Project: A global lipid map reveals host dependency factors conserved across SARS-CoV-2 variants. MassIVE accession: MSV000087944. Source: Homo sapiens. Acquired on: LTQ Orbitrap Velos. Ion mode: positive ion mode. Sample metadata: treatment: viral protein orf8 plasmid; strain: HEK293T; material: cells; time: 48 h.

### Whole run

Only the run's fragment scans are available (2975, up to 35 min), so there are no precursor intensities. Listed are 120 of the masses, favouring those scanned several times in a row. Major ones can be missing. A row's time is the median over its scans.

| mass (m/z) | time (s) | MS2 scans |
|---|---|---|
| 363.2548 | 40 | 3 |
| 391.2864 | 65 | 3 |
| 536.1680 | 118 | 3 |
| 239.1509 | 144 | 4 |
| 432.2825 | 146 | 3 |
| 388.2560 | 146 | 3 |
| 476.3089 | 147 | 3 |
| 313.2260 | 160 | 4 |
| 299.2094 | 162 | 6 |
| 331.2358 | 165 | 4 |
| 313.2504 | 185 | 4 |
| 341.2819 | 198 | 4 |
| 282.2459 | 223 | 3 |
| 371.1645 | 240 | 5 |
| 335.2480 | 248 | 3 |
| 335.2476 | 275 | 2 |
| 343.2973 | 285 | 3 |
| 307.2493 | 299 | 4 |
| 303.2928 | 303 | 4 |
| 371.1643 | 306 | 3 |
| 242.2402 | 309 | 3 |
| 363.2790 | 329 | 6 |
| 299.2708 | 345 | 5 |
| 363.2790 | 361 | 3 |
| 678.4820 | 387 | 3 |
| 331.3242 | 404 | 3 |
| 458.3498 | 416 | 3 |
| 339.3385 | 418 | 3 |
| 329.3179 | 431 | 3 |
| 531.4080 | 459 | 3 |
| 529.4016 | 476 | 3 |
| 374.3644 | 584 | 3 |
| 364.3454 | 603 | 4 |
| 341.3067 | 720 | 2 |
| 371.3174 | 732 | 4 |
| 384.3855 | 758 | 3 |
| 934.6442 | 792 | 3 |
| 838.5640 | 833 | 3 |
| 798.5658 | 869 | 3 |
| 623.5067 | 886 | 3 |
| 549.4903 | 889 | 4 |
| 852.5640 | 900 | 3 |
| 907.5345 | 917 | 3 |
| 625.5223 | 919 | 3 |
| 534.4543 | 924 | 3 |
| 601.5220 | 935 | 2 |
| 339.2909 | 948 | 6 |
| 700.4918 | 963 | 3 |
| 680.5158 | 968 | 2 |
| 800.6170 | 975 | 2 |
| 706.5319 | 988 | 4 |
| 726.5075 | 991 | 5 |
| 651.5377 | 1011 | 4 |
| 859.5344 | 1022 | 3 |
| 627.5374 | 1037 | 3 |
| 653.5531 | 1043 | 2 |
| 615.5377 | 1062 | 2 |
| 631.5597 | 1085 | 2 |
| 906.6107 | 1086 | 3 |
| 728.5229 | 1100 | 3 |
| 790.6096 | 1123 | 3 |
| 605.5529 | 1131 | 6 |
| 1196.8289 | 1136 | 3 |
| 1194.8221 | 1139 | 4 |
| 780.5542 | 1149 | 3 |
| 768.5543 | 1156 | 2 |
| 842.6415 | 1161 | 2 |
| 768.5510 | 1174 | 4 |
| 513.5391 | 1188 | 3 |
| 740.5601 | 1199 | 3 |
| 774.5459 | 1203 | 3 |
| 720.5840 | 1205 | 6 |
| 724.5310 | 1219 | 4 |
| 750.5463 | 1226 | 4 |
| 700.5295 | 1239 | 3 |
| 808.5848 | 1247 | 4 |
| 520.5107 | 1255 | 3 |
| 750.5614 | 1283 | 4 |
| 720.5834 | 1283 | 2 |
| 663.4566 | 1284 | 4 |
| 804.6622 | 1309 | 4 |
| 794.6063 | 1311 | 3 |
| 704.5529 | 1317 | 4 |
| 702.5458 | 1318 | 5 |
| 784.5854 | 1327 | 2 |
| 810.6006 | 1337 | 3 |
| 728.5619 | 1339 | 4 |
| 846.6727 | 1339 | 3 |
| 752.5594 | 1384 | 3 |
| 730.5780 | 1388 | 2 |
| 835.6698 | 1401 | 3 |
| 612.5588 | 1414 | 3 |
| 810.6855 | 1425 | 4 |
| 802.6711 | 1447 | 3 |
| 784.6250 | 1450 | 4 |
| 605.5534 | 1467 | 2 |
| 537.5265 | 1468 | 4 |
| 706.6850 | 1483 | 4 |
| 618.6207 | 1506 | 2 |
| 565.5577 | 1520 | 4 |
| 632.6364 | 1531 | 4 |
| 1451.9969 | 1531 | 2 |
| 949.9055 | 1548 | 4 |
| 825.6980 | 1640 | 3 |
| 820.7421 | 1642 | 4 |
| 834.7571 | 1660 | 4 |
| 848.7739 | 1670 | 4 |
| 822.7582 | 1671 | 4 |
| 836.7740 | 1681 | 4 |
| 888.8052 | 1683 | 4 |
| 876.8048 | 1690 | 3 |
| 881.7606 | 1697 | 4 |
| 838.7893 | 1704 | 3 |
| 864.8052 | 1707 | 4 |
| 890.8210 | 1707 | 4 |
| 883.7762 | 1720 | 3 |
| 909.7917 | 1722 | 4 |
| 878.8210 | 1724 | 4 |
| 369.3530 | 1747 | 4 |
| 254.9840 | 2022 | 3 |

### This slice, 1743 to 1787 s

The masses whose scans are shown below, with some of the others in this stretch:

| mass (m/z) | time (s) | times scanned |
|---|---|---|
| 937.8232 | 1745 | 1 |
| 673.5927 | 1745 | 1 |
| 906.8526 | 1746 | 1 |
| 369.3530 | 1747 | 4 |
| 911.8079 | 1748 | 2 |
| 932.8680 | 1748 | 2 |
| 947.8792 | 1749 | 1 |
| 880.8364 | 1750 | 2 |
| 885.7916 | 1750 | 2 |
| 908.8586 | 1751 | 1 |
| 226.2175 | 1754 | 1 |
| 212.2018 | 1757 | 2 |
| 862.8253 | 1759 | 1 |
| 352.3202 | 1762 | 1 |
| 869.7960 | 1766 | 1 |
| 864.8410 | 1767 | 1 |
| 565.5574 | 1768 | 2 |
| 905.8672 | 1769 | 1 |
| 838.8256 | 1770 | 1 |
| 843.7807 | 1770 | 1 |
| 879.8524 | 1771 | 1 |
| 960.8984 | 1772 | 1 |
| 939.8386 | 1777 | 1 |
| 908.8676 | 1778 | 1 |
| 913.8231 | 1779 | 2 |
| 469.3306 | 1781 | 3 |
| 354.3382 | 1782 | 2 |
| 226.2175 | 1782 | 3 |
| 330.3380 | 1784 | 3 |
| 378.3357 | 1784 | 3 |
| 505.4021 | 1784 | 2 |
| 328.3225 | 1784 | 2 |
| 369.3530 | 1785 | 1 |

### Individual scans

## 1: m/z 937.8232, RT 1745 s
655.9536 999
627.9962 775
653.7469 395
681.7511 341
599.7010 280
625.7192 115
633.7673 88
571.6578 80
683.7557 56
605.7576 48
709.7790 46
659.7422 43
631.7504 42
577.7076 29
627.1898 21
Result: Composition C59H110NaO6+; not identified further. A better scan would help confirm this.

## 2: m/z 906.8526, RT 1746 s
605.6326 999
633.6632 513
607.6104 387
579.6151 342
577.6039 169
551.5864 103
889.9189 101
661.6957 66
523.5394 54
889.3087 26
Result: Ion formula probably C57H112NO6+.

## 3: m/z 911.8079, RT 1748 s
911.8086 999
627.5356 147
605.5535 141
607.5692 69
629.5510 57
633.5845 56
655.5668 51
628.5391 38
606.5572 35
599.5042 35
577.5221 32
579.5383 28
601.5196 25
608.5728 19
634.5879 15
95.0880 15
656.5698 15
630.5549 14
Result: Likely formula C57H108O6 ([M+Na]+, ion C57H108NaO6+). Likely class: Glycerolipids.
Peak assignments: 577.5221 = C37H69O4+; 579.5383 = C37H71O4+; 599.5042 = C37H68NaO4+; 601.5196 = C37H70NaO4+; 605.5535 = C39H73O4+; 607.5692 = C39H75O4+; 627.5356 = C39H72NaO4+; 629.5510 = C39H74NaO4+; 655.5668 = C41H76NaO4+; 911.8086 = precursor

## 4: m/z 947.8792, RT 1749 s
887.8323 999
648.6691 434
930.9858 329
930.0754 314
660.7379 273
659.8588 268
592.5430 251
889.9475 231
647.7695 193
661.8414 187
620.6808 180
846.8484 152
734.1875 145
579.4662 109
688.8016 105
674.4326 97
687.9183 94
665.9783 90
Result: Ion formula probably C59H115N2O6+. Another ion of the same compound would help confirm this.

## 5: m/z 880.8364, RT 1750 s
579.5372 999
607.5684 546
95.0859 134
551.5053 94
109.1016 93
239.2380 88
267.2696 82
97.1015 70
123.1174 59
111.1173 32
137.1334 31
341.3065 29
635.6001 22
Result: triacylglycerol; TG 52:0; C55H106O6; [M+NH4]+.
Peak assignments: 95.0859 = C7H11+; 97.1015 = C7H13+; 109.1016 = C8H13+; 123.1174 = C9H15+; 239.2380 = C16H31O+; 267.2696 = C18H35O+; 551.5053 = C35H67O4+; 579.5372 = C37H71O4+; 607.5684 = C39H75O4+

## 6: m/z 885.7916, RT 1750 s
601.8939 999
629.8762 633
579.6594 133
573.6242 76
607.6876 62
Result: Comes out with scan 5, and together they fit one molecule, C55H106O6, as [M+NH4]+ there and [M+Na]+ here. The ion is then C55H106NaO6+.

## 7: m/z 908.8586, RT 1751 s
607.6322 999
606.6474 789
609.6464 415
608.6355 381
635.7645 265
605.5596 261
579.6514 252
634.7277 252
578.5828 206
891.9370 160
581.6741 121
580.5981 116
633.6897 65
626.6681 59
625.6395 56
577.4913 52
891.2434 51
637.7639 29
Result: Composition C57H112NO6+; not identified further. The selected precursor is its M+2 isotope peak.

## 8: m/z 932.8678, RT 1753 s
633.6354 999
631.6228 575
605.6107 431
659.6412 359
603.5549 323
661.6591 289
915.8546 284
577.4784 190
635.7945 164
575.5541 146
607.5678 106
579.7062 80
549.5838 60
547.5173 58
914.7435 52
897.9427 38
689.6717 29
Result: Ion formula probably C59H114NO6+.

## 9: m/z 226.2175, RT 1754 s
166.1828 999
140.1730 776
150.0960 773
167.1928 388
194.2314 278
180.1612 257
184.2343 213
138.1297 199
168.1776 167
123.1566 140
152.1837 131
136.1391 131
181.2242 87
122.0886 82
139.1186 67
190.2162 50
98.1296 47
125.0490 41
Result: Ion formula probably C14H28NO+. A better scan would help confirm this. Some main peaks are unassigned, so the spectrum may be mixed.

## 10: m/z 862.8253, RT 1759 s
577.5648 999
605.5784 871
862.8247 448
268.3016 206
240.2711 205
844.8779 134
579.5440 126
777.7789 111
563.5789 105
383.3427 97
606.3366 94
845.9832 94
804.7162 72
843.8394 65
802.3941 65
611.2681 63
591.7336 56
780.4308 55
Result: Ion formula probably C55H108NO5+. A better scan would help confirm this.

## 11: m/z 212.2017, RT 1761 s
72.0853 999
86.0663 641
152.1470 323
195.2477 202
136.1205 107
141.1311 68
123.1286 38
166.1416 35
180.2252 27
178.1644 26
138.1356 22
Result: Ion formula probably C13H26NO+. Some main peaks are unassigned, so the spectrum may be mixed.

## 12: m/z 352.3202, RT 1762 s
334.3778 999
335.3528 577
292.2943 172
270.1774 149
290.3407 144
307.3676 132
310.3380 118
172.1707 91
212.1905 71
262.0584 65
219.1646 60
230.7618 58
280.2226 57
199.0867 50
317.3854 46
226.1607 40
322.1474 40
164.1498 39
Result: Ion formula probably C20H43NNaO2+. Another ion of the same compound would help confirm this. Some main peaks are unassigned, so the spectrum may be mixed.

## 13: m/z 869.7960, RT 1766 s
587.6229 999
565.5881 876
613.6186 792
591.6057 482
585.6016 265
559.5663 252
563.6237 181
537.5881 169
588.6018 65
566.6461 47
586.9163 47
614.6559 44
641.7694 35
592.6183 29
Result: Ion formula probably C55H106NaO5+. Another ion of the same compound would help confirm this.

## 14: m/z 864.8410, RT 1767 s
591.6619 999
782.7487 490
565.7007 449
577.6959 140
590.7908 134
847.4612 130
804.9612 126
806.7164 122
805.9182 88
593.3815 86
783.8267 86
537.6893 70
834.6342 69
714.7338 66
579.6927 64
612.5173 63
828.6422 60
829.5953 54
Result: Ion formula probably C55H110NO5+. A better scan would help confirm this.

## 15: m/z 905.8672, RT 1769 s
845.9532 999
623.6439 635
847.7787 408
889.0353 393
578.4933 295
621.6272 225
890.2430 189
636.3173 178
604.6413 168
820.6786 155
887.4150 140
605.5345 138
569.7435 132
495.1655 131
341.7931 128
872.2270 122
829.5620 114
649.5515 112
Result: Ion formula probably C57H113N2O5+. Another ion of the same compound would help confirm this.

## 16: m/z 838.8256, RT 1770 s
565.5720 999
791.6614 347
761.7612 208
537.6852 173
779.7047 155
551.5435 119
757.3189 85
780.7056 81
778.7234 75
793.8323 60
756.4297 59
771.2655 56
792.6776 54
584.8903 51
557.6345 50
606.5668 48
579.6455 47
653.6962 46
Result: Ion formula probably C53H108NO5+.

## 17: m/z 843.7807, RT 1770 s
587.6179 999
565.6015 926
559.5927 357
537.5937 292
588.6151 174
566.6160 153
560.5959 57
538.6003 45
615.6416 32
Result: Ion formula probably C53H104NaO5+. Another ion of the same compound would help confirm this.

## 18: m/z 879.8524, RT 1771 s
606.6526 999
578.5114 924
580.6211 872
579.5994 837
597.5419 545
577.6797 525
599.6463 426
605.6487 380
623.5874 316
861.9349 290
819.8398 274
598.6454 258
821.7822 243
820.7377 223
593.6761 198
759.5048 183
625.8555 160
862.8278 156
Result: Ion formula probably C55H111N2O5+. Another ion of the same compound would help confirm this.

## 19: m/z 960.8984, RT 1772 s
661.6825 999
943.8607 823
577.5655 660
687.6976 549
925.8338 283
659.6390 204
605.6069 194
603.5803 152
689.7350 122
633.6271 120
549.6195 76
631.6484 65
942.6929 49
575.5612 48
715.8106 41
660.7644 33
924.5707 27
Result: Ion formula probably C61H118NO6+.

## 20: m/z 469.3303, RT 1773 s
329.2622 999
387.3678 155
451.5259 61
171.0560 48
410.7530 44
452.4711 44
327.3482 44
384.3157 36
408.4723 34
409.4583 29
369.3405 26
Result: Ion formula probably C28H46NaO4+. A better scan would help confirm this. Some main peaks are unassigned, so the spectrum may be mixed.

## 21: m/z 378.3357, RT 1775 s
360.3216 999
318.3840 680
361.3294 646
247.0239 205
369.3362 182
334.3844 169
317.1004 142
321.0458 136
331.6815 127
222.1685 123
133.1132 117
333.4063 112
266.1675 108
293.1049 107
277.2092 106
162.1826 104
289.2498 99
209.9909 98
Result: Ion formula probably C22H45NNaO2+. Another ion of the same compound would help confirm this. Some main peaks are unassigned, so the spectrum may be mixed.

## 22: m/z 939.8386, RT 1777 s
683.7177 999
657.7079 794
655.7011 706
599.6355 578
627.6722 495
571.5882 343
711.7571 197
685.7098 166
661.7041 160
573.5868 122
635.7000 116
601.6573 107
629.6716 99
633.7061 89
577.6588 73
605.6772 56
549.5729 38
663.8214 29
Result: Ion formula probably C59H112NaO6+. A better scan would help confirm this.

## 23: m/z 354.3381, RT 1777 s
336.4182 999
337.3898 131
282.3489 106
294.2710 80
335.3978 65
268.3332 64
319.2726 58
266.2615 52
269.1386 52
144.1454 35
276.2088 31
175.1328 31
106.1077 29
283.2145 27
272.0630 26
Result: Ion formula probably C22H44NO2+. A better scan would help confirm this. Some main peaks are unassigned, so the spectrum may be mixed.

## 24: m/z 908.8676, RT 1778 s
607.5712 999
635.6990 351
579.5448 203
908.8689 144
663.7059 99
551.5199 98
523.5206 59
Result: Composition C57H114NO6+; not identified further.

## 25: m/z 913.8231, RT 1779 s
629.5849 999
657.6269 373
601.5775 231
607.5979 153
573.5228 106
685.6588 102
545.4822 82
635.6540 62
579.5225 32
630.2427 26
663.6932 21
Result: Ion formula probably C57H110NaO6+.

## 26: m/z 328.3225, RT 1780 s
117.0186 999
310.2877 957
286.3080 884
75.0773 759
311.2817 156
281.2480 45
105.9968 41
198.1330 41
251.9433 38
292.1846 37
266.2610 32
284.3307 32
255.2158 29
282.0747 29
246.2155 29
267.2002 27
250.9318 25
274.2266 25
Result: Composition C20H42NO2+; not identified further.

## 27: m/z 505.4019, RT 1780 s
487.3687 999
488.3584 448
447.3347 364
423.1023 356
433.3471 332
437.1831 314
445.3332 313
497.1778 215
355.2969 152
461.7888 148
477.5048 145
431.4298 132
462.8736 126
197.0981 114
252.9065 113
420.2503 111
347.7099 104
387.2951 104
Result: Ion formula probably C30H53N2O4+.

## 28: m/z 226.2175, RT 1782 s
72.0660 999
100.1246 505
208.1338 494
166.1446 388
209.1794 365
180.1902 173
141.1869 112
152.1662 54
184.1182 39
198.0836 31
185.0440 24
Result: Ion formula probably C14H28NO+. A better scan would help confirm this. Some main peaks are unassigned, so the spectrum may be mixed.

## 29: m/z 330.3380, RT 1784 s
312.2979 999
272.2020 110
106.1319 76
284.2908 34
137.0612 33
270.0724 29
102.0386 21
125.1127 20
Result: Ion formula probably C20H44NO2+. Some main peaks are unassigned, so the spectrum may be mixed.

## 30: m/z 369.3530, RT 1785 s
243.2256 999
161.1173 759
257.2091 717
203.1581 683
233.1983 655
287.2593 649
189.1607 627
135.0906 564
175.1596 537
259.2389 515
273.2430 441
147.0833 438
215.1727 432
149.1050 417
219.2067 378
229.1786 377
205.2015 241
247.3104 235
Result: Composition C27H45+; not identified further. A better scan would help confirm this. Some main peaks are unassigned, so the spectrum may be mixed.

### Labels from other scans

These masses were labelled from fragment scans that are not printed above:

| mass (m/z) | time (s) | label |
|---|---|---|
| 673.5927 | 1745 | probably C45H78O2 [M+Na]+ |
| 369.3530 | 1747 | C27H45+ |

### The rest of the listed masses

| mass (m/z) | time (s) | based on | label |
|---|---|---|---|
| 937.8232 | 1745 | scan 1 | probably C59H110NaO6+ |
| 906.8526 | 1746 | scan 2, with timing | probably [M+NH4]+ of the molecule that gives 911.8079 (C57H108O6) |
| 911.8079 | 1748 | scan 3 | probably C57H108O6 [M+Na]+ |
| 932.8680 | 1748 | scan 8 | tentatively C59H114NO6+ |
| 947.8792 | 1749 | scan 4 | tentatively C59H115N2O6+ |
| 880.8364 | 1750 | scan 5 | TG 52:0, C55H106O6 [M+NH4]+ |
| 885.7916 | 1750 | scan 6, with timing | probably [M+Na]+ of the molecule that gives 880.8364 (TG 52:0) |
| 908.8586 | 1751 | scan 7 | perhaps an isotope peak of C57H112NO6+ |
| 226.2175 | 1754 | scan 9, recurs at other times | tentatively C14H28NO+ (the spectrum may be mixed) (perhaps background, or a peak's tail) |
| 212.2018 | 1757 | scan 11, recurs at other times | tentatively C13H26NO+ (the spectrum may be mixed) (perhaps background, or a peak's tail) |
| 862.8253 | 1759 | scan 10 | tentatively C55H108NO5+ |
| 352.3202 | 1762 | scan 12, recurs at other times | tentatively C20H43NNaO2+ (the spectrum may be mixed) (perhaps background, or a peak's tail) |
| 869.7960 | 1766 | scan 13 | tentatively C55H106NaO5+ |
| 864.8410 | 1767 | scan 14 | tentatively C55H110NO5+ |
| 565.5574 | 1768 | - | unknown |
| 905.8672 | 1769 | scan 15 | tentatively C57H113N2O5+ |
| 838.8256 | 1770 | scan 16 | tentatively C53H108NO5+ |
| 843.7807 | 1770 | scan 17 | tentatively C53H104NaO5+ |
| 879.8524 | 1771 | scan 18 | tentatively C55H111N2O5+ |
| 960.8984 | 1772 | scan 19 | tentatively C61H118NO6+ |
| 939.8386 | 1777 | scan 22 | tentatively C59H112NaO6+ |
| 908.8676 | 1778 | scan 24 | probably C57H114NO6+ |
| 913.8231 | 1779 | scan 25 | tentatively C57H110NaO6+ |
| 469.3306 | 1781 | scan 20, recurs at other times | tentatively C28H46NaO4+ (the spectrum may be mixed) (perhaps background, or a peak's tail) |
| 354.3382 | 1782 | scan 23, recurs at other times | tentatively C22H44NO2+ (the spectrum may be mixed) (perhaps background, or a peak's tail) |
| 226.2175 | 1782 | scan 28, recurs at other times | tentatively C14H28NO+ (the spectrum may be mixed) (perhaps background, or a peak's tail) |
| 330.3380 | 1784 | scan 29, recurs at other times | tentatively C20H44NO2+ (the spectrum may be mixed) (perhaps background, or a peak's tail) |
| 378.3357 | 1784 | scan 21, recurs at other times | tentatively C22H45NNaO2+ (the spectrum may be mixed) (perhaps background, or a peak's tail) |
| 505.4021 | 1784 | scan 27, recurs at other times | tentatively C30H53N2O4+ (perhaps background, or a peak's tail) |
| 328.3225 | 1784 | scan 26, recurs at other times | probably C20H42NO2+ (perhaps background, or a peak's tail) |
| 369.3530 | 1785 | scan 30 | probably C27H45+ (the spectrum may be mixed) |

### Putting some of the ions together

- At 1748 s, 2 masses probably come from one molecule, C57H108O6: 911.8079 [M+Na]+ and 906.8526 [M+NH4]+.
- At 1750 s, 2 masses probably come from one molecule, TG 52:0 (C55H106O6): 880.8364 [M+NH4]+ and 885.7916 [M+Na]+.